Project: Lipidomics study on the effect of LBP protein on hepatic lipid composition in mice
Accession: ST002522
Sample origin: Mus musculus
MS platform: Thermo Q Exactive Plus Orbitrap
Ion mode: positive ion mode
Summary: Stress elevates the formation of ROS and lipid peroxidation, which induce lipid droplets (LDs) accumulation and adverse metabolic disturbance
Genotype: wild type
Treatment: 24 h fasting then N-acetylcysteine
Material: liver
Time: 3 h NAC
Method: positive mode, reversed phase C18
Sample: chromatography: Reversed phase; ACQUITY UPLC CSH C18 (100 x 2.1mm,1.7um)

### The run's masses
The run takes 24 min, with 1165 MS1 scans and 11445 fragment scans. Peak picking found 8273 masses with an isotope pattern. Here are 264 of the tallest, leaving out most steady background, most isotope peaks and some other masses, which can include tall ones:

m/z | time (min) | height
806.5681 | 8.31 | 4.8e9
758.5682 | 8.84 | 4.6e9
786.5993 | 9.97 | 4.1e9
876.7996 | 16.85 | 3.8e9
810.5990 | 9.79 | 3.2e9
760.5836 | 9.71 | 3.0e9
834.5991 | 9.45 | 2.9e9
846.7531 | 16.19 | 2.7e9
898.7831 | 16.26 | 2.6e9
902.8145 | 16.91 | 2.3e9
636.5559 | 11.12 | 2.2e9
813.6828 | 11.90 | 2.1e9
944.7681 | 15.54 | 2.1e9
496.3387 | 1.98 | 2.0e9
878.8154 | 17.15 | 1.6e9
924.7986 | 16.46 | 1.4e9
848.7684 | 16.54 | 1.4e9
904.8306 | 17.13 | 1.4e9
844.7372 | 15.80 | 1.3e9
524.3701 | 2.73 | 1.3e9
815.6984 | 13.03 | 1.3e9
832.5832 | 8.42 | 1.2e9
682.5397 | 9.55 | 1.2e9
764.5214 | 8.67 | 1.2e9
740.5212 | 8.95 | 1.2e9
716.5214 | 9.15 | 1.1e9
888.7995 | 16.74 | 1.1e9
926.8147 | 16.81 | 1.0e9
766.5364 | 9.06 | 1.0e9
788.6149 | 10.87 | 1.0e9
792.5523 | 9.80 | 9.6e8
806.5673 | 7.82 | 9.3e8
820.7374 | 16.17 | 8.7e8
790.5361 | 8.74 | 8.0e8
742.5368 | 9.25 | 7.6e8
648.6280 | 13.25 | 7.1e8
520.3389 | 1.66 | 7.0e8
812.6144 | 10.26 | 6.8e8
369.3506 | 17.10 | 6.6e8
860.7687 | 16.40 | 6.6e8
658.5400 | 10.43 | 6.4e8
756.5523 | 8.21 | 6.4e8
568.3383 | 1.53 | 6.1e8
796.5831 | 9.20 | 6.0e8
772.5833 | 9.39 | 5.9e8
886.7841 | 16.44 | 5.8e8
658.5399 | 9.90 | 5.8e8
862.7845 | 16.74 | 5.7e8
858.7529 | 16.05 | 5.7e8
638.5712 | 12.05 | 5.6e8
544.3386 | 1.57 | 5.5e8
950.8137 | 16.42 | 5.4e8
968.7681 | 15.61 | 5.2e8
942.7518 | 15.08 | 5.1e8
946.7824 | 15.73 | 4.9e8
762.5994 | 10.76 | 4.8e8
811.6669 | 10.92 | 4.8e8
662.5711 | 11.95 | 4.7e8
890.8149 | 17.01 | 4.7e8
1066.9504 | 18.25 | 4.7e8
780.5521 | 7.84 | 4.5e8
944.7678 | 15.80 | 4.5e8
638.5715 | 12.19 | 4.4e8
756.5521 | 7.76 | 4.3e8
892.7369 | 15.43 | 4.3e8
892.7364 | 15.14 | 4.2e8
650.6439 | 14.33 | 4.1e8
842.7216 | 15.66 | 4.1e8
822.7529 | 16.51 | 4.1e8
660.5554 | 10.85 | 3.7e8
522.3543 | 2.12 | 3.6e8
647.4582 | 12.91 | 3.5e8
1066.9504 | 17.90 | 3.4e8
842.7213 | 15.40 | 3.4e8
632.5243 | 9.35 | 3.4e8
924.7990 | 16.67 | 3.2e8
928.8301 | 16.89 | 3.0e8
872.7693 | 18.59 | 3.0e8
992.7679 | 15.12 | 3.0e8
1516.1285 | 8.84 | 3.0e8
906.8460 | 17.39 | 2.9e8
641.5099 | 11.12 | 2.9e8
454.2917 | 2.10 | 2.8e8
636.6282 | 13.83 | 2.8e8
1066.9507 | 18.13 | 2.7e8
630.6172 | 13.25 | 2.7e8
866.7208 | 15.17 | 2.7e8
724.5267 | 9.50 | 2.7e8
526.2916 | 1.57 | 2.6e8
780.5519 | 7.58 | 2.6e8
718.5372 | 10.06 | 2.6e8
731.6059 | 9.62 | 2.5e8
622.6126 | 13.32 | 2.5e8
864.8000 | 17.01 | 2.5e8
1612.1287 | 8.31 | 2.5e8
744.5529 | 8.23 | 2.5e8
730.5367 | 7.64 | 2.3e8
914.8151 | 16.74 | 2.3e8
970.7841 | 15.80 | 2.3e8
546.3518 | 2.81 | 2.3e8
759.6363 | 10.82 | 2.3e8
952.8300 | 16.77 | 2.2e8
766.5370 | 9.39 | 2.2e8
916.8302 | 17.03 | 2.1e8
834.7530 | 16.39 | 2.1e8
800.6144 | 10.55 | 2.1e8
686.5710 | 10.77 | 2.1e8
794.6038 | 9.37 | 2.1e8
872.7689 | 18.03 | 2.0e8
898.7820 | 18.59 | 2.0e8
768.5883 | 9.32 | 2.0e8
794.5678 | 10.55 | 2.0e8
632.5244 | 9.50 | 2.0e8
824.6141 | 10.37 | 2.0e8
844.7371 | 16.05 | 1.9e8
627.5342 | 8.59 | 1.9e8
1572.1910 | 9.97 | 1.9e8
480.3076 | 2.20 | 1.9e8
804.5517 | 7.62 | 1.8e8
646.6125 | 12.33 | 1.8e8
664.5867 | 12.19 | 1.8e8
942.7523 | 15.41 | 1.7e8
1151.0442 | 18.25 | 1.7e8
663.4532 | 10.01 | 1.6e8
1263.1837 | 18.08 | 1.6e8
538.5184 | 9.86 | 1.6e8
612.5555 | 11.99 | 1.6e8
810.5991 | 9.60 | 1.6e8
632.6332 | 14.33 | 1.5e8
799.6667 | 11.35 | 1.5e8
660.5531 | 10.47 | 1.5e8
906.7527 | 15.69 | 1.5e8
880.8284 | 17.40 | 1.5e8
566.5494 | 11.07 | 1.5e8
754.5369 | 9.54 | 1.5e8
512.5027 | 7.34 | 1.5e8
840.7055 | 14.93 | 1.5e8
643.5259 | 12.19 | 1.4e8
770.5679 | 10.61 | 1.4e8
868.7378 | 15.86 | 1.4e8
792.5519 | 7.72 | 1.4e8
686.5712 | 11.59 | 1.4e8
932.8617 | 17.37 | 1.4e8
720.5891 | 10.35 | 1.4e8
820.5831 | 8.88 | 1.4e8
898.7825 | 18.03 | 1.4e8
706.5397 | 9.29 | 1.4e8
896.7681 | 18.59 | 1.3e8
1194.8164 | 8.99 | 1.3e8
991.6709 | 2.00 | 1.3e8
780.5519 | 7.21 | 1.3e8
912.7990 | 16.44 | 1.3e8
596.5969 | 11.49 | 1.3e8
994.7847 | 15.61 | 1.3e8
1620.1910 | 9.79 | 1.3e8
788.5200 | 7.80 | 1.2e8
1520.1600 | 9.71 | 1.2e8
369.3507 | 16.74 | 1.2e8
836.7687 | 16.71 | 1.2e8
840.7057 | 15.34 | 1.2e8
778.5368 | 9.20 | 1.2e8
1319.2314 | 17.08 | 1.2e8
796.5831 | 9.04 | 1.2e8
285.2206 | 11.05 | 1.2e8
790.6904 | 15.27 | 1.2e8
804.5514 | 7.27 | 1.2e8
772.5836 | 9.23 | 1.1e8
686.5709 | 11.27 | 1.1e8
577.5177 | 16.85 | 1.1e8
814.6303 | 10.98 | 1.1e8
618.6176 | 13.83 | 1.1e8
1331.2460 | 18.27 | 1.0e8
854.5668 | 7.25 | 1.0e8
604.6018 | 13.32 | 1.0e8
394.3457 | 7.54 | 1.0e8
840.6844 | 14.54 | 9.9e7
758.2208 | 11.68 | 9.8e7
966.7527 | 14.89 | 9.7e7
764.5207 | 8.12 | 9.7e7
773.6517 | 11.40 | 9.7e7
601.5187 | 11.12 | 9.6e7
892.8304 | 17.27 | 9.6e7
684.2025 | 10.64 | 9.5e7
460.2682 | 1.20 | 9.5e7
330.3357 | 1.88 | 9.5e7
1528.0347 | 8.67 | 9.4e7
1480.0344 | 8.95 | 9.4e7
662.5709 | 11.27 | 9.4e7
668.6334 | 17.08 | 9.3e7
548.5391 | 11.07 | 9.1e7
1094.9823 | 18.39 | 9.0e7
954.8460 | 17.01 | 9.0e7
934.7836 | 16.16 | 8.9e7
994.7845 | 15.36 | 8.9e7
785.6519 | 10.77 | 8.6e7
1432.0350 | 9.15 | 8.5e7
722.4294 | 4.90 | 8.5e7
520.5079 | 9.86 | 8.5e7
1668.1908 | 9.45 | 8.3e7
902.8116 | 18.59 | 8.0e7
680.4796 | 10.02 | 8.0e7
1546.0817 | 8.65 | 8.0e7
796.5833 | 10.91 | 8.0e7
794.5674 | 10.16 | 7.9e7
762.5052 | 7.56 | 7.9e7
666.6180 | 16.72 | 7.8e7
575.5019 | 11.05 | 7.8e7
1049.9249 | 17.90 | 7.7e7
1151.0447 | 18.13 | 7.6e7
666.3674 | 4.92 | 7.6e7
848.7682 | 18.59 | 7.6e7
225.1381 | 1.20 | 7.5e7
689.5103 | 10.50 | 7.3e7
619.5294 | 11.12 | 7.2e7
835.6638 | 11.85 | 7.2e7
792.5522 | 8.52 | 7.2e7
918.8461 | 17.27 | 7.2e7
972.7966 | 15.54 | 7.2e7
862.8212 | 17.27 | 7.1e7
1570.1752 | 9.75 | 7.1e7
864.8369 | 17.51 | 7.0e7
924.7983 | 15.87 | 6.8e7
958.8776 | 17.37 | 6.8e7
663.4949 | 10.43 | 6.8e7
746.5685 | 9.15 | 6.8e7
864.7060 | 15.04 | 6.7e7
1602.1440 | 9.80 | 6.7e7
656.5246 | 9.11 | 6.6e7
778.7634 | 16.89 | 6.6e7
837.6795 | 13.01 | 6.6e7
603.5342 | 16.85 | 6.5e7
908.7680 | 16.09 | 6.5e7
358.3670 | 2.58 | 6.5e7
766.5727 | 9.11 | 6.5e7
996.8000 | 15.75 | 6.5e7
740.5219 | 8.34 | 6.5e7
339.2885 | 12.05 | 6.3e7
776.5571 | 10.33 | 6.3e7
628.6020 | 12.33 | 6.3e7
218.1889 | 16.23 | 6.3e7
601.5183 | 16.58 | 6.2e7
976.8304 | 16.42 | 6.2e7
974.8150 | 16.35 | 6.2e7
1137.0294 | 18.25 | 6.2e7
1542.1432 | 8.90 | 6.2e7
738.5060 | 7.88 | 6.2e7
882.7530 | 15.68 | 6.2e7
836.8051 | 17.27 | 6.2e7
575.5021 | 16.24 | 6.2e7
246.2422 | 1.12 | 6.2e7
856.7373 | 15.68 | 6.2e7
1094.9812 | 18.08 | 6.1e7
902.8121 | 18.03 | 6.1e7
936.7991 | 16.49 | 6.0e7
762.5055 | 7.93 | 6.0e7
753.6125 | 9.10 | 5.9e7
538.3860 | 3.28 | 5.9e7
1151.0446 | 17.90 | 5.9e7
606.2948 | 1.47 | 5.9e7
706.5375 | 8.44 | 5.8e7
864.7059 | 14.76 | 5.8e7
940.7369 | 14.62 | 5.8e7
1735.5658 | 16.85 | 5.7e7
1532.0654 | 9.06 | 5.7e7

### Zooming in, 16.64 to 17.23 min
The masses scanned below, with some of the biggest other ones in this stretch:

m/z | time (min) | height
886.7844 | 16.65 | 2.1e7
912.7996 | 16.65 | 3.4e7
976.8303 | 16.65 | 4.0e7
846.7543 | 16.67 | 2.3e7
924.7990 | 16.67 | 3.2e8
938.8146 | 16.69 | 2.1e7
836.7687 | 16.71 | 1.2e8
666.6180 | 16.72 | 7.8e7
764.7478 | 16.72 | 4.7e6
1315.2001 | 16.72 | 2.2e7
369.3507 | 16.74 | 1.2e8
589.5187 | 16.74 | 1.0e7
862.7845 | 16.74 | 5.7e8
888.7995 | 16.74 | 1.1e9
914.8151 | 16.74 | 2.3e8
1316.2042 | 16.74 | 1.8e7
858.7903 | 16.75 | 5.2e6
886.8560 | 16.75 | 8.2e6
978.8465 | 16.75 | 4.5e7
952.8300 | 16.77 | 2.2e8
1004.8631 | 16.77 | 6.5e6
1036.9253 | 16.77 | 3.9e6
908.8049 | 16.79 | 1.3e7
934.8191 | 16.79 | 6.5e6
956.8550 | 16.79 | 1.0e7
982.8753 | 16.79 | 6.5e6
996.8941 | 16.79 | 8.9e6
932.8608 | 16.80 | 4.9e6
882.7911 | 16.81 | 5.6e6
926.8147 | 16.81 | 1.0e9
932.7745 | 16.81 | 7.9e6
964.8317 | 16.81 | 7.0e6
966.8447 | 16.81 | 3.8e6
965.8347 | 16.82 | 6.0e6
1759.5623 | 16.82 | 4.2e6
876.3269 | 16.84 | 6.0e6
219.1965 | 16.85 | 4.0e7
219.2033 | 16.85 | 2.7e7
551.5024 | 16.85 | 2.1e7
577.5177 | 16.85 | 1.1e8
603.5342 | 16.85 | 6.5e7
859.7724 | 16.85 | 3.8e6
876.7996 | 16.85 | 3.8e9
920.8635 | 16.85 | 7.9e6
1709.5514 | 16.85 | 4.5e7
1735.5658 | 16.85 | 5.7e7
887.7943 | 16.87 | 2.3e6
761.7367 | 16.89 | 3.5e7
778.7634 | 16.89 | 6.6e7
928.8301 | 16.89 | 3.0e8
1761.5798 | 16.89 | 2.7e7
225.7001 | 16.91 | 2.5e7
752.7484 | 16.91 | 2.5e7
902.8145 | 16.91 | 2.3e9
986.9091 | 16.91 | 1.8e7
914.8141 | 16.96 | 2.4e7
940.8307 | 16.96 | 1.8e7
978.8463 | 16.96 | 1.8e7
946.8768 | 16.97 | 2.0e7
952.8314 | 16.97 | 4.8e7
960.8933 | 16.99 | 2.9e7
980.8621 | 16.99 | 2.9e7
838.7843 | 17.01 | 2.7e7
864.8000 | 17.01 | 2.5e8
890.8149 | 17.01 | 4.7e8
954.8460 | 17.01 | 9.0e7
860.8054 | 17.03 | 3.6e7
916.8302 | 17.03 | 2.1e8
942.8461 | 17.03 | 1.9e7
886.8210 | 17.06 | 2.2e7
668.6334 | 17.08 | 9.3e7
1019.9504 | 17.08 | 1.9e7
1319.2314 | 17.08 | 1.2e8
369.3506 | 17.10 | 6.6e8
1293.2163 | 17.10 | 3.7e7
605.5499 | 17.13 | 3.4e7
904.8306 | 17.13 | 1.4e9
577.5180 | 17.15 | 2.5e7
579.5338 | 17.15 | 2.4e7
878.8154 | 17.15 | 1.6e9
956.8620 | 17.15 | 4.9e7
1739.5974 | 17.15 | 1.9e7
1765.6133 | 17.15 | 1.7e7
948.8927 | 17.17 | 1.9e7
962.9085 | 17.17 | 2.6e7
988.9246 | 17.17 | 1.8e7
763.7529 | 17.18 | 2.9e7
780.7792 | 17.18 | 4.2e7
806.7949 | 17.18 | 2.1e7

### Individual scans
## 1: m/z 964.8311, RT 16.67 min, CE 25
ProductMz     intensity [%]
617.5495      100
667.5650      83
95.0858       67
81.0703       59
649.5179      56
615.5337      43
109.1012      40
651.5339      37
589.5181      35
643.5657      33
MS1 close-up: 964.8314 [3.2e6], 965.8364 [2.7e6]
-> [M+NH4]+ of TG 59:7, C62H106O6 (rule-based lipid annotation).
Peaks:
- m/z 667.5650 C44H75O4+
- m/z 651.5339 C43H71O4+
- m/z 649.5179 C43H69O4+
- m/z 643.5657 C42H75O4+
- m/z 617.5495 C40H73O4+
- m/z 615.5337 C40H71O4+
- m/z 589.5181 C38H69O4+
- m/z 109.1012 C8H13+
- m/z 95.0858 C7H11+
- m/z 81.0703 C6H9+

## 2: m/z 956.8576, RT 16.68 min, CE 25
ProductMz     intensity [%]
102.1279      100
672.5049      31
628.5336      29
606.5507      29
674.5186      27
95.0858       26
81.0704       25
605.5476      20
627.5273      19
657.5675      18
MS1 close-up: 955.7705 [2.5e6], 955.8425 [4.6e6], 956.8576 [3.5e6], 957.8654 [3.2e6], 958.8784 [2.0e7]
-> Ion formula probably C61H112NO6+. The selected precursor is its M+2 isotope peak.

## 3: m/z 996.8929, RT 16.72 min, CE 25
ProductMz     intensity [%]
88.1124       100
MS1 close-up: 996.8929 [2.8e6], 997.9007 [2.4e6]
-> Ion formula probably C64H118NO6+.

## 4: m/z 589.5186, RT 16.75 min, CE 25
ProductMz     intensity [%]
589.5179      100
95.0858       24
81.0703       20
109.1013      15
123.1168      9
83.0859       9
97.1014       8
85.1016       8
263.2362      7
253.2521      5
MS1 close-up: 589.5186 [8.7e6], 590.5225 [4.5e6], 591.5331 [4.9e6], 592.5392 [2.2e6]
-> C38H69O4+; most likely C38H70O5 as [M+H-H2O]+. No structure assigned.
Peaks:
- m/z 589.5179 precursor
- m/z 253.2521 C17H33O+
- m/z 123.1168 C9H15+
- m/z 109.1013 C8H13+
- m/z 97.1014 C7H13+
- m/z 95.0858 C7H11+
- m/z 85.1016 C6H13+
- m/z 83.0859 C6H11+
- m/z 81.0703 C6H9+

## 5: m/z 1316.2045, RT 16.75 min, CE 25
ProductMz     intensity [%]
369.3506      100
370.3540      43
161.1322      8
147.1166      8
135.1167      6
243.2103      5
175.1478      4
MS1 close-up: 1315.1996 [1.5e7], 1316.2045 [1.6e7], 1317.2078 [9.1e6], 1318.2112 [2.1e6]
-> Fragments with one fitting formula: 161.1322 C12H17+, 147.1166 C11H15+, 135.1167 C10H15+. No formula scored well. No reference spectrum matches.

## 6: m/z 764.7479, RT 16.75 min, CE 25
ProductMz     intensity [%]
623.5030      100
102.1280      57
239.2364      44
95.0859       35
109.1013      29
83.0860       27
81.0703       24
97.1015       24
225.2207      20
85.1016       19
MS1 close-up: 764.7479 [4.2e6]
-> Fragments with one fitting formula: 109.1013 C8H13+, 102.1280 C6H16N+, 97.1015 C7H13+, 95.0859 C7H11+, 85.1016 C6H13+, 83.0860 C6H11+, 81.0703 C6H9+. No formula scored well. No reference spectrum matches.

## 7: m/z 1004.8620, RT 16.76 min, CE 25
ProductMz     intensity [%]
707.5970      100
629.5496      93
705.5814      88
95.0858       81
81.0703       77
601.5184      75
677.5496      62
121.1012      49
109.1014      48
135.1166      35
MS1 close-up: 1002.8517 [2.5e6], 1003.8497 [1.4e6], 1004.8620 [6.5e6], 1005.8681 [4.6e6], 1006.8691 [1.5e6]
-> Lipid: TG 62:8 (C65H110O6, [M+NH4]+).
Peaks:
- m/z 707.5970 C47H79O4+
- m/z 705.5814 C47H77O4+
- m/z 677.5496 C45H73O4+
- m/z 629.5496 C41H73O4+
- m/z 601.5184 C39H69O4+
- m/z 135.1166 C10H15+
- m/z 121.1012 C9H13+
- m/z 109.1014 C8H13+
- m/z 95.0858 C7H11+
- m/z 81.0703 C6H9+

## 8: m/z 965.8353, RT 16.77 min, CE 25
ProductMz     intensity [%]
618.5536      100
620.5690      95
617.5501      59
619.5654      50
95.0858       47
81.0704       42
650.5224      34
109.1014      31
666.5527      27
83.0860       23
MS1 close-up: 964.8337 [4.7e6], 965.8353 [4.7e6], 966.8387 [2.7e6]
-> Ion formula C62H110NO6+; adduct and structure open. The selected precursor is its M+1 isotope peak.

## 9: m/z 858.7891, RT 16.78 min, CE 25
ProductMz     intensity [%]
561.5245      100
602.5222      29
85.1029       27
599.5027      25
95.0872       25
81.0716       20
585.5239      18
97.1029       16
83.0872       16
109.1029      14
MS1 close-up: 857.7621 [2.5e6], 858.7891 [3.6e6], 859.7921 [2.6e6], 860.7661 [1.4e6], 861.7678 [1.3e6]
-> Ion formula probably C55H104NO5+. A better scan would help confirm this.

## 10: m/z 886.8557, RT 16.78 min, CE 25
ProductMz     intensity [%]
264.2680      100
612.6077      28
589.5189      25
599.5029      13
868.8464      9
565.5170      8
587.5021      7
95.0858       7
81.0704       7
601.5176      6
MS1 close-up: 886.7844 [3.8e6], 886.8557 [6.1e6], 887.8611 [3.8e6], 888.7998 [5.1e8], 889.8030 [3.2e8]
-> C58H112NO4+; most likely C58H111NO4 as [M+H]+. No structure assigned.
Peaks:
- m/z 868.8464 C58H110NO3+ (H2O lost)
- m/z 612.6077 C42H78NO+
- m/z 589.5189 C38H69O4+
- m/z 264.2680 C18H34N+
- m/z 95.0858 C7H11+
- m/z 81.0704 C6H9+
Chance of each structure for C58H111NO4 [M+H]+:
- CCCCCCCCC=CCCCCCCCCCCCCCC(=O)NC(COC(=O)CCCCCCCCCCCCCCC)C(O)C=CCCCCCCCCCCCCC 0.48
- none of these 0.52

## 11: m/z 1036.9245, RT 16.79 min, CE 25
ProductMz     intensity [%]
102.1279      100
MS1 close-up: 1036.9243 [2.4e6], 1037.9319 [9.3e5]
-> Ion formula probably C67H122NO6+. A better scan would help confirm this.

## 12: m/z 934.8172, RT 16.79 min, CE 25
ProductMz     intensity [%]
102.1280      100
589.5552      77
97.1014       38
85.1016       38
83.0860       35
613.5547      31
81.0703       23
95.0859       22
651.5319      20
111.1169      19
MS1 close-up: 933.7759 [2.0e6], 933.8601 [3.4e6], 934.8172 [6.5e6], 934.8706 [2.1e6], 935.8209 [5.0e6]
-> Ion formula probably C61H108NO5+.
Peaks:
- m/z 613.5547 C41H73O3+
- m/z 589.5552 C39H73O3+
- m/z 111.1169 C8H15+
- m/z 97.1014 C7H13+
- m/z 95.0859 C7H11+
- m/z 85.1016 C6H13+
- m/z 83.0860 C6H11+
- m/z 81.0703 C6H9+

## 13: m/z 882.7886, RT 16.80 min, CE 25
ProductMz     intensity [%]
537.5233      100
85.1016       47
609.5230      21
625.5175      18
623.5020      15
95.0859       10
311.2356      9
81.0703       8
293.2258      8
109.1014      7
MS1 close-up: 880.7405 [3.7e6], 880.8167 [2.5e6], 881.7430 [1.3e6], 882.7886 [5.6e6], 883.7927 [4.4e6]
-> C57H104NO5+; most likely C57H100O5 as [M+NH4]+. No structure assigned. A better scan would help confirm this.
Peaks:
- m/z 625.5175 C41H69O4+
- m/z 609.5230 C41H69O3+
- m/z 537.5233 C35H69O3+
- m/z 293.2258 C22H29+
- m/z 109.1014 C8H13+
- m/z 95.0859 C7H11+
- m/z 85.1016 C6H13+
- m/z 81.0703 C6H9+

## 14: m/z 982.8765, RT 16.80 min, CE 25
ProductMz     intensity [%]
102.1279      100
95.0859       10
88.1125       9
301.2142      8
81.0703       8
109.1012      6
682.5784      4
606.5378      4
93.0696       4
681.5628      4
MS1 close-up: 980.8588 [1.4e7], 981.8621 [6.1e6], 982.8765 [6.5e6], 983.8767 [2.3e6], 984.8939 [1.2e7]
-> Ion formula probably C61H117NNaO6+. Another ion of the same compound would help confirm this.
Peaks:
- m/z 682.5784 C42H77NNaO4+
- m/z 301.2142 C18H30NaO2+
- m/z 109.1012 C8H13+
- m/z 102.1279 C6H16N+
- m/z 95.0859 C7H11+
- m/z 93.0696 C7H9+
- m/z 88.1125 C5H14N+
- m/z 81.0703 C6H9+

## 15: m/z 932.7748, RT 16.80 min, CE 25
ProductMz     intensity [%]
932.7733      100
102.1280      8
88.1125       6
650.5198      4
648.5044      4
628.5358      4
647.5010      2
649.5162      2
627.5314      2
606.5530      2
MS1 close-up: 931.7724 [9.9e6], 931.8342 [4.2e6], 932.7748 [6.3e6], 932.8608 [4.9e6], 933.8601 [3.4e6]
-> Ion formula C59H104NaO6+; adduct and structure open. The selected precursor is its M+1 isotope peak.

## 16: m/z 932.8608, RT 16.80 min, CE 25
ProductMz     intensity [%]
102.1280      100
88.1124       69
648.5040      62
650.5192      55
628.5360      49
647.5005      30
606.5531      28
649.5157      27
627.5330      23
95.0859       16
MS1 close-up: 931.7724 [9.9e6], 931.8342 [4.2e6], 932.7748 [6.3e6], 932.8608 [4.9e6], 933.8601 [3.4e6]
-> Ion formula probably C59H114NO6+. A better scan would help confirm this. The spectrum may be mixed.

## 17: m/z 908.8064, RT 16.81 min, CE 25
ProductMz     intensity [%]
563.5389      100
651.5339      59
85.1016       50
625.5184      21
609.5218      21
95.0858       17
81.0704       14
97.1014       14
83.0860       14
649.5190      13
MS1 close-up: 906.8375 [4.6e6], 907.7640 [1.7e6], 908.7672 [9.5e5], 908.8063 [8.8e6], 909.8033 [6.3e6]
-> C59H106NO5+; most likely C59H102O5 as [M+NH4]+. No structure assigned. A better scan would help confirm this.
Peaks:
- m/z 651.5339 C43H71O4+
- m/z 625.5184 C41H69O4+
- m/z 563.5389 C37H71O3+
- m/z 97.1014 C7H13+
- m/z 95.0858 C7H11+
- m/z 85.1016 C6H13+
- m/z 83.0860 C6H11+
- m/z 81.0704 C6H9+

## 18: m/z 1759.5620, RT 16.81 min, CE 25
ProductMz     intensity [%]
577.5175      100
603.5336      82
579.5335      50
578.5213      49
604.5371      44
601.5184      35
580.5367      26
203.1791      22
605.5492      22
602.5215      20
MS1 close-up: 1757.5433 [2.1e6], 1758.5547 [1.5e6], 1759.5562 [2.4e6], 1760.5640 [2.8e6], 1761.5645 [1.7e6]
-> Ion formula C112H208NO12+; adduct and structure open. Another ion of the same compound would help confirm this. Much of the strong signal is not assigned to this ion.

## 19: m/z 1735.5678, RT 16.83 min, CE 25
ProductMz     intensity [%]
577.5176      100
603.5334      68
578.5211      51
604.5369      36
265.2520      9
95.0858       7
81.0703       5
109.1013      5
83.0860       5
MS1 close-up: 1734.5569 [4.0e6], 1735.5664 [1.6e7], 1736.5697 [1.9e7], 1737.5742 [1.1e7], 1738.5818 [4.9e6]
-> Ion formula C110H208NO12+; adduct and structure open. Another ion of the same compound would help confirm this. Much of the strong signal is not assigned to this ion.

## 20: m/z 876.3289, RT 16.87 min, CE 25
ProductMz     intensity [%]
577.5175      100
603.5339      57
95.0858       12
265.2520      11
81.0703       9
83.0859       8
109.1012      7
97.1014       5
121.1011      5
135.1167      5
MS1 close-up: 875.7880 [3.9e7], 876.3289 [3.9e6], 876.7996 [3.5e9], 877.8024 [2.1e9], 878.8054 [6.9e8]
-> Fragments with one fitting formula: 121.1011 C9H13+, 109.1012 C8H13+, 97.1014 C7H13+, 95.0858 C7H11+, 83.0859 C6H11+, 81.0703 C6H9+. No formula scored well. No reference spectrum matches. The spectrum may be mixed.

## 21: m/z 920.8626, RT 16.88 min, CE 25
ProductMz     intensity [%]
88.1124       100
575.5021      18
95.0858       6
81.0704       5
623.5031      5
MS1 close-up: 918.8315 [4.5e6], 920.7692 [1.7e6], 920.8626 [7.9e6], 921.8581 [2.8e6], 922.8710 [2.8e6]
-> Ion formula probably C58H114NO6+.
Peaks:
- m/z 95.0858 C7H11+
- m/z 81.0704 C6H9+

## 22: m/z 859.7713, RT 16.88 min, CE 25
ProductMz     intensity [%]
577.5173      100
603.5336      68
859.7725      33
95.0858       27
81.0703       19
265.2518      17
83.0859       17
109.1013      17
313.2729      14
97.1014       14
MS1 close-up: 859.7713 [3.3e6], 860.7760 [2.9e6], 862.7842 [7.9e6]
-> Ion formula C55H103O6+; adduct and structure open.
Peaks:
- m/z 859.7725 precursor
- m/z 603.5336 C39H71O4+
- m/z 109.1013 C8H13+
- m/z 97.1014 C7H13+
- m/z 95.0858 C7H11+
- m/z 83.0859 C6H11+
- m/z 81.0703 C6H9+

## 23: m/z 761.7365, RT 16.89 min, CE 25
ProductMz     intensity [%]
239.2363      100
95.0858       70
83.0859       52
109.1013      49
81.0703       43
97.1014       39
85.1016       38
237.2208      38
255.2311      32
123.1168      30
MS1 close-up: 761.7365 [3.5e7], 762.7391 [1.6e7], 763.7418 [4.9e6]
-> Ion formula probably C50H97O4+. Another ion of the same compound would help confirm this.
Peaks:
- m/z 237.2208 C16H29O+
- m/z 123.1168 C9H15+
- m/z 109.1013 C8H13+
- m/z 97.1014 C7H13+
- m/z 95.0858 C7H11+
- m/z 85.1016 C6H13+
- m/z 83.0859 C6H11+
- m/z 81.0703 C6H9+

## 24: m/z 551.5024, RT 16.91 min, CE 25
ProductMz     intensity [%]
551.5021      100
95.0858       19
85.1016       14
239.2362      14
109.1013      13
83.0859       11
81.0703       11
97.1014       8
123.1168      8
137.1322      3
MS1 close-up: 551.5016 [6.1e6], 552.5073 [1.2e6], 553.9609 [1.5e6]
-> Ion formula C35H67O4+; adduct and structure open.
Peaks:
- m/z 551.5021 precursor
- m/z 137.1322 C10H17+
- m/z 123.1168 C9H15+
- m/z 109.1013 C8H13+
- m/z 97.1014 C7H13+
- m/z 95.0858 C7H11+
- m/z 85.1016 C6H13+
- m/z 83.0859 C6H11+
- m/z 81.0703 C6H9+

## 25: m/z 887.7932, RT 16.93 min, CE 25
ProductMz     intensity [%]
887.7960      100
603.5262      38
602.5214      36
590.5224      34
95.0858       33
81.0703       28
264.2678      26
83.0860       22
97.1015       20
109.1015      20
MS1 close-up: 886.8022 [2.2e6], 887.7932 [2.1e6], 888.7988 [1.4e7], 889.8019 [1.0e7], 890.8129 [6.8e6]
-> Ion formula probably C57H105O6+. The selected precursor is its M+2 isotope peak.

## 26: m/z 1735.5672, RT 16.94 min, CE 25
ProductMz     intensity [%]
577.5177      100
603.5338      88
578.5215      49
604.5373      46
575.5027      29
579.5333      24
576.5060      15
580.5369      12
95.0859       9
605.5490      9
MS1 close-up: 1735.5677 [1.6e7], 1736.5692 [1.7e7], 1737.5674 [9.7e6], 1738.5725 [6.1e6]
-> Elutes with scan 22, and the two masses fit one molecule, C55H102O6, as [M+H]+ there and [2M+NH4]+ here. That would make the ion C110H208NO12+.

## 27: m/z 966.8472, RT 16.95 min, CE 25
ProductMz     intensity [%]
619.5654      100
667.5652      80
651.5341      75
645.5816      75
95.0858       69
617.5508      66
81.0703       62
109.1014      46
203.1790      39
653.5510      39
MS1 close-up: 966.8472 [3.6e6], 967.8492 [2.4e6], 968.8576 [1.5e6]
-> Ion formula C62H112NO6+; adduct and structure open. Class: Glycerolipids.
Peaks:
- m/z 667.5652 C44H75O4+
- m/z 653.5510 C43H73O4+
- m/z 651.5341 C43H71O4+
- m/z 645.5816 C42H77O4+
- m/z 619.5654 C40H75O4+
- m/z 617.5508 C40H73O4+
- m/z 203.1790 C15H23+
- m/z 109.1014 C8H13+
- m/z 95.0858 C7H11+
- m/z 81.0703 C6H9+

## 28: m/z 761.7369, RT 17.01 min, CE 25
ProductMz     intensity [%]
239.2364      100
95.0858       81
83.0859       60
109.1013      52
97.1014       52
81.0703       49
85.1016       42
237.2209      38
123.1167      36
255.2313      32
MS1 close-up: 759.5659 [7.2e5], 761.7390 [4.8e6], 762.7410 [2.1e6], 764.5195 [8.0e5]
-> Ion formula probably C50H97O4+. Another ion of the same compound would help confirm this.
Peaks:
- m/z 255.2313 C16H31O2+
- m/z 239.2364 C16H31O+
- m/z 237.2209 C16H29O+
- m/z 123.1167 C9H15+
- m/z 109.1013 C8H13+
- m/z 97.1014 C7H13+
- m/z 95.0858 C7H11+
- m/z 85.1016 C6H13+
- m/z 83.0859 C6H11+
- m/z 81.0703 C6H9+

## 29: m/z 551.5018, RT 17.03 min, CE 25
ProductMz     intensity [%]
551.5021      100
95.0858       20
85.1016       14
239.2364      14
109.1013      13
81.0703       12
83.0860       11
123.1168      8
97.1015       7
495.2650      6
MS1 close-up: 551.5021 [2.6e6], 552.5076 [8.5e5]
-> Ion formula C35H67O4+; adduct and structure open.
Peaks:
- m/z 551.5021 precursor
- m/z 239.2364 C16H31O+
- m/z 123.1168 C9H15+
- m/z 109.1013 C8H13+
- m/z 97.1015 C7H13+
- m/z 95.0858 C7H11+
- m/z 85.1016 C6H13+
- m/z 83.0860 C6H11+
- m/z 81.0703 C6H9+

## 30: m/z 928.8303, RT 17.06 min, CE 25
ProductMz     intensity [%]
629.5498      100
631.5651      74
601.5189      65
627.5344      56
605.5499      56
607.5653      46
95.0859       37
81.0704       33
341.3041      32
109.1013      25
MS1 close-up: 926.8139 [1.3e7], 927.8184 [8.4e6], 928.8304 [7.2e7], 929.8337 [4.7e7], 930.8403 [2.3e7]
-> Level 3: TG 56:4 | C59H106O6 | [M+NH4]+.
Peaks:
- m/z 631.5651 C41H75O4+
- m/z 629.5498 C41H73O4+
- m/z 627.5344 C41H71O4+
- m/z 607.5653 C39H75O4+
- m/z 605.5499 C39H73O4+
- m/z 601.5189 C39H69O4+
- m/z 109.1013 C8H13+
- m/z 95.0859 C7H11+
- m/z 81.0704 C6H9+

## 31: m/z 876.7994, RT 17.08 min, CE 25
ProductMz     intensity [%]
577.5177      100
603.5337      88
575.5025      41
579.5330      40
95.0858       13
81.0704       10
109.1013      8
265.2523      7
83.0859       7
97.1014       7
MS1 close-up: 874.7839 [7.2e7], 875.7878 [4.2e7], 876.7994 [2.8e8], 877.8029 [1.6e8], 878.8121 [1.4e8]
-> This mass peaks at the same time as that of scan 22, and the two masses fit one molecule, C55H102O6, as [M+H]+ there and [M+NH4]+ here. Level 3: TG 52:2 | C55H102O6 | [M+NH4]+.
Peaks:
- m/z 603.5337 C39H71O4+
- m/z 577.5177 C37H69O4+
- m/z 575.5025 C37H67O4+
- m/z 265.2523 C18H33O+
- m/z 109.1013 C8H13+
- m/z 97.1014 C7H13+
- m/z 95.0858 C7H11+
- m/z 83.0859 C6H11+
- m/z 81.0704 C6H9+

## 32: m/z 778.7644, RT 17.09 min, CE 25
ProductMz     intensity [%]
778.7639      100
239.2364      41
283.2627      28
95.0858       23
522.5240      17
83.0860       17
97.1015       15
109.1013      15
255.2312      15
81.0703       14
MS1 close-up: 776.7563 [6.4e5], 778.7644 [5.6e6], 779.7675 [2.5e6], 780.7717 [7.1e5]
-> Ion formula probably C50H100NO4+. A better scan would help confirm this.
Peaks:
- m/z 778.7639 precursor
- m/z 522.5240 C34H68NO2+
- m/z 283.2627 C18H35O2+
- m/z 239.2364 C16H31O+
- m/z 109.1013 C8H13+
- m/z 97.1015 C7H13+
- m/z 95.0858 C7H11+
- m/z 83.0860 C6H11+
- m/z 81.0703 C6H9+

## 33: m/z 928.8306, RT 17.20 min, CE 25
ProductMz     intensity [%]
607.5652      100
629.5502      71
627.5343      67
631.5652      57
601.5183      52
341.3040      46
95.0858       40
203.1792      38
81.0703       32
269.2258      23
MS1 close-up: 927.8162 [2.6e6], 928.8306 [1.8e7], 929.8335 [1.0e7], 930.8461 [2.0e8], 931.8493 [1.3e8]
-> [M+NH4]+ of TG 56:4, C59H106O6 (rule-based lipid annotation). Sum composition; the individual chains are not resolved.
Peaks:
- m/z 631.5652 C41H75O4+
- m/z 629.5502 C41H73O4+
- m/z 627.5343 C41H71O4+
- m/z 607.5652 C39H75O4+
- m/z 601.5183 C39H69O4+
- m/z 269.2258 C20H29+
- m/z 203.1792 C15H23+
- m/z 95.0858 C7H11+
- m/z 81.0703 C6H9+

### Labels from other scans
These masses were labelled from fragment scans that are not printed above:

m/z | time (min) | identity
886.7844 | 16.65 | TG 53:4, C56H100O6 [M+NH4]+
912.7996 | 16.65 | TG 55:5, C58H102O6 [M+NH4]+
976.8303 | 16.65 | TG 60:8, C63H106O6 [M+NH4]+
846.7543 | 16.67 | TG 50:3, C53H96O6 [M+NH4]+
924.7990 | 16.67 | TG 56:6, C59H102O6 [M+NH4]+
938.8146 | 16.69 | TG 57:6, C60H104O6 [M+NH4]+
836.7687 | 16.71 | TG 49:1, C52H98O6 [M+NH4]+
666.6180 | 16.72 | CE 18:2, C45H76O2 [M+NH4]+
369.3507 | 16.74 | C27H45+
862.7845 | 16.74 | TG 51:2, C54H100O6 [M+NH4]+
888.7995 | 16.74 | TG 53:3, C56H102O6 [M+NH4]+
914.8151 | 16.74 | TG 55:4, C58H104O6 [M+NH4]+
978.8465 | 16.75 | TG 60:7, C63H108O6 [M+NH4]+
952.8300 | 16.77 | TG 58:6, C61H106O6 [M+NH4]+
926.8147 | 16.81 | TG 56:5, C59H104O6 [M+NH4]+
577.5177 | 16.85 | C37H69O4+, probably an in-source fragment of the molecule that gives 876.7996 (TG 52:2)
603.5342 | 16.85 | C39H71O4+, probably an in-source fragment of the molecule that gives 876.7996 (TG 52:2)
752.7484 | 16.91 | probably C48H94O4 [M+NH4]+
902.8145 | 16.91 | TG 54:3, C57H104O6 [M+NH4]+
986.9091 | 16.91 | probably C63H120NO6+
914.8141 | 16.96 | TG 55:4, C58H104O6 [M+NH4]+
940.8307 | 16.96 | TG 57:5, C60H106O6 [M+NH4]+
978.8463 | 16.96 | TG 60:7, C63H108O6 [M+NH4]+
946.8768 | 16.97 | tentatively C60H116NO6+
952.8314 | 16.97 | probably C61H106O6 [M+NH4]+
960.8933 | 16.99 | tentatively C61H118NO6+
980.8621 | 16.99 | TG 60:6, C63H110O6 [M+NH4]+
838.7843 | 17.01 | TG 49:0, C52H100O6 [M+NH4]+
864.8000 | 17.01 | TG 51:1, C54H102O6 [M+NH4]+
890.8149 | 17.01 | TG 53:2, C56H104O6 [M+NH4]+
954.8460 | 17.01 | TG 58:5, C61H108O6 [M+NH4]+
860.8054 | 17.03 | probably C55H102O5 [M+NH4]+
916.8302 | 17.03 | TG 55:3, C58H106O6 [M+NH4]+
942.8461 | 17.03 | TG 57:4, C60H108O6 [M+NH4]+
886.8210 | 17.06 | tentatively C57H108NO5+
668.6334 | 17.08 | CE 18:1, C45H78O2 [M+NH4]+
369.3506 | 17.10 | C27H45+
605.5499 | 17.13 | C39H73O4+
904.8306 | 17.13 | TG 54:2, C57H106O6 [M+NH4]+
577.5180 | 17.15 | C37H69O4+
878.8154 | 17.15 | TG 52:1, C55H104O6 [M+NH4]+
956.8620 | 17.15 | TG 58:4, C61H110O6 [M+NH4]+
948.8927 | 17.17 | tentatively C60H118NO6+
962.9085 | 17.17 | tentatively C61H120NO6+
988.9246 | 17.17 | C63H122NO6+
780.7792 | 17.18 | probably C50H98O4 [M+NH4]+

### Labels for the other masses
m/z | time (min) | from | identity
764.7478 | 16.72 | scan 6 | no label
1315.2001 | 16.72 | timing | probably [2M+NH4]+ of the molecule that gives 666.6180 (CE 18:2)
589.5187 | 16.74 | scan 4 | probably C38H70O5 [M+H-H2O]+
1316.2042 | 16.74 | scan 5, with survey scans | probably an isotope peak of 1315.2001
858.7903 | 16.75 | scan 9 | tentatively C55H104NO5+
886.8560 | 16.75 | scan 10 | probably C58H111NO4 [M+H]+
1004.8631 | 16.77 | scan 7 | TG 62:8, C65H110O6 [M+NH4]+
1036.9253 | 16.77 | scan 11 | tentatively C67H122NO6+
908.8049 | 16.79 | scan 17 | probably C59H102O5 [M+NH4]+
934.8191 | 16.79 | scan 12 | tentatively C61H108NO5+
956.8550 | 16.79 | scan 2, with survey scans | probably an isotope peak of 952.8300
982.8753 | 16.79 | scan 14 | tentatively C61H117NNaO6+
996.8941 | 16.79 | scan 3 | tentatively C64H118NO6+
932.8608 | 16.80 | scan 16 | tentatively C59H114NO6+ (the spectrum may be mixed)
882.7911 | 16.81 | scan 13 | probably C57H100O5 [M+NH4]+
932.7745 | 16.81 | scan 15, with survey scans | probably an isotope peak of 931.7720
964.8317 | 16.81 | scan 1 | TG 59:7, C62H106O6 [M+NH4]+
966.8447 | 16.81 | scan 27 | C62H112NO6+
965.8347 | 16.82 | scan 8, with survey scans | probably an isotope peak of 964.8317
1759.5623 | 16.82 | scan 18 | probably C112H208NO12+ (the spectrum may be mixed)
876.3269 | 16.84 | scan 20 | no label
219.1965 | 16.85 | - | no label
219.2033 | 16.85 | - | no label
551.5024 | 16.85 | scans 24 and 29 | C35H67O4+
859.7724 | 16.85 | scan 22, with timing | probably [M+H]+ of the molecule that gives 876.7996 (TG 52:2)
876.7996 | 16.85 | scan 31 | TG 52:2, C55H102O6 [M+NH4]+
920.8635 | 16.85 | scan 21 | tentatively C58H114NO6+
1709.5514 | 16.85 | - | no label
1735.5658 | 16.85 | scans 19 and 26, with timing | probably [2M+NH4]+ of the molecule that gives 876.7996 (TG 52:2)
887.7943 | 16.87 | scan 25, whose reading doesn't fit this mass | no label
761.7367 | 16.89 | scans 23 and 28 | tentatively C50H97O4+
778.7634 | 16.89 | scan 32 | tentatively C50H100NO4+
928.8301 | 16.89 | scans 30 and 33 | TG 56:4, C59H106O6 [M+NH4]+
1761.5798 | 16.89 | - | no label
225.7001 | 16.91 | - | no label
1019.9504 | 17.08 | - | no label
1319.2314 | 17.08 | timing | probably [2M+NH4]+ of the molecule that gives 668.6334 (CE 18:1)
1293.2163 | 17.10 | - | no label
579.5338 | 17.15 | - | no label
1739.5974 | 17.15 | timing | probably [2M+NH4]+ of the molecule that gives 878.8154 (TG 52:1)
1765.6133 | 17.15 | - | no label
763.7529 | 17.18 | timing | probably [M+H]+ of the molecule that gives 780.7792 (C50H98O4)
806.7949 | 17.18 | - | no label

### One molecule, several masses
- At 16.72 min, 2 masses probably come from one molecule, CE 18:2 (C45H76O2): 666.6180 [M+NH4]+ and 1315.2001 [2M+NH4]+.
- At 16.85 min, 5 masses probably come from one molecule, TG 52:2 (C55H102O6): 876.7996 [M+NH4]+, 859.7724 [M+H]+, 1735.5658 [2M+NH4]+, 577.5177 fragment and 603.5342 fragment.
- At 17.08 min, 2 masses probably come from one molecule, CE 18:1 (C45H78O2): 668.6334 [M+NH4]+ and 1319.2314 [2M+NH4]+.
- At 17.15 min, 2 masses probably come from one molecule, TG 52:1 (C55H104O6): 878.8154 [M+NH4]+ and 1739.5974 [2M+NH4]+.
- At 17.18 min, 2 masses probably come from one molecule, C50H98O4: 780.7792 [M+NH4]+ and 763.7529 [M+H]+.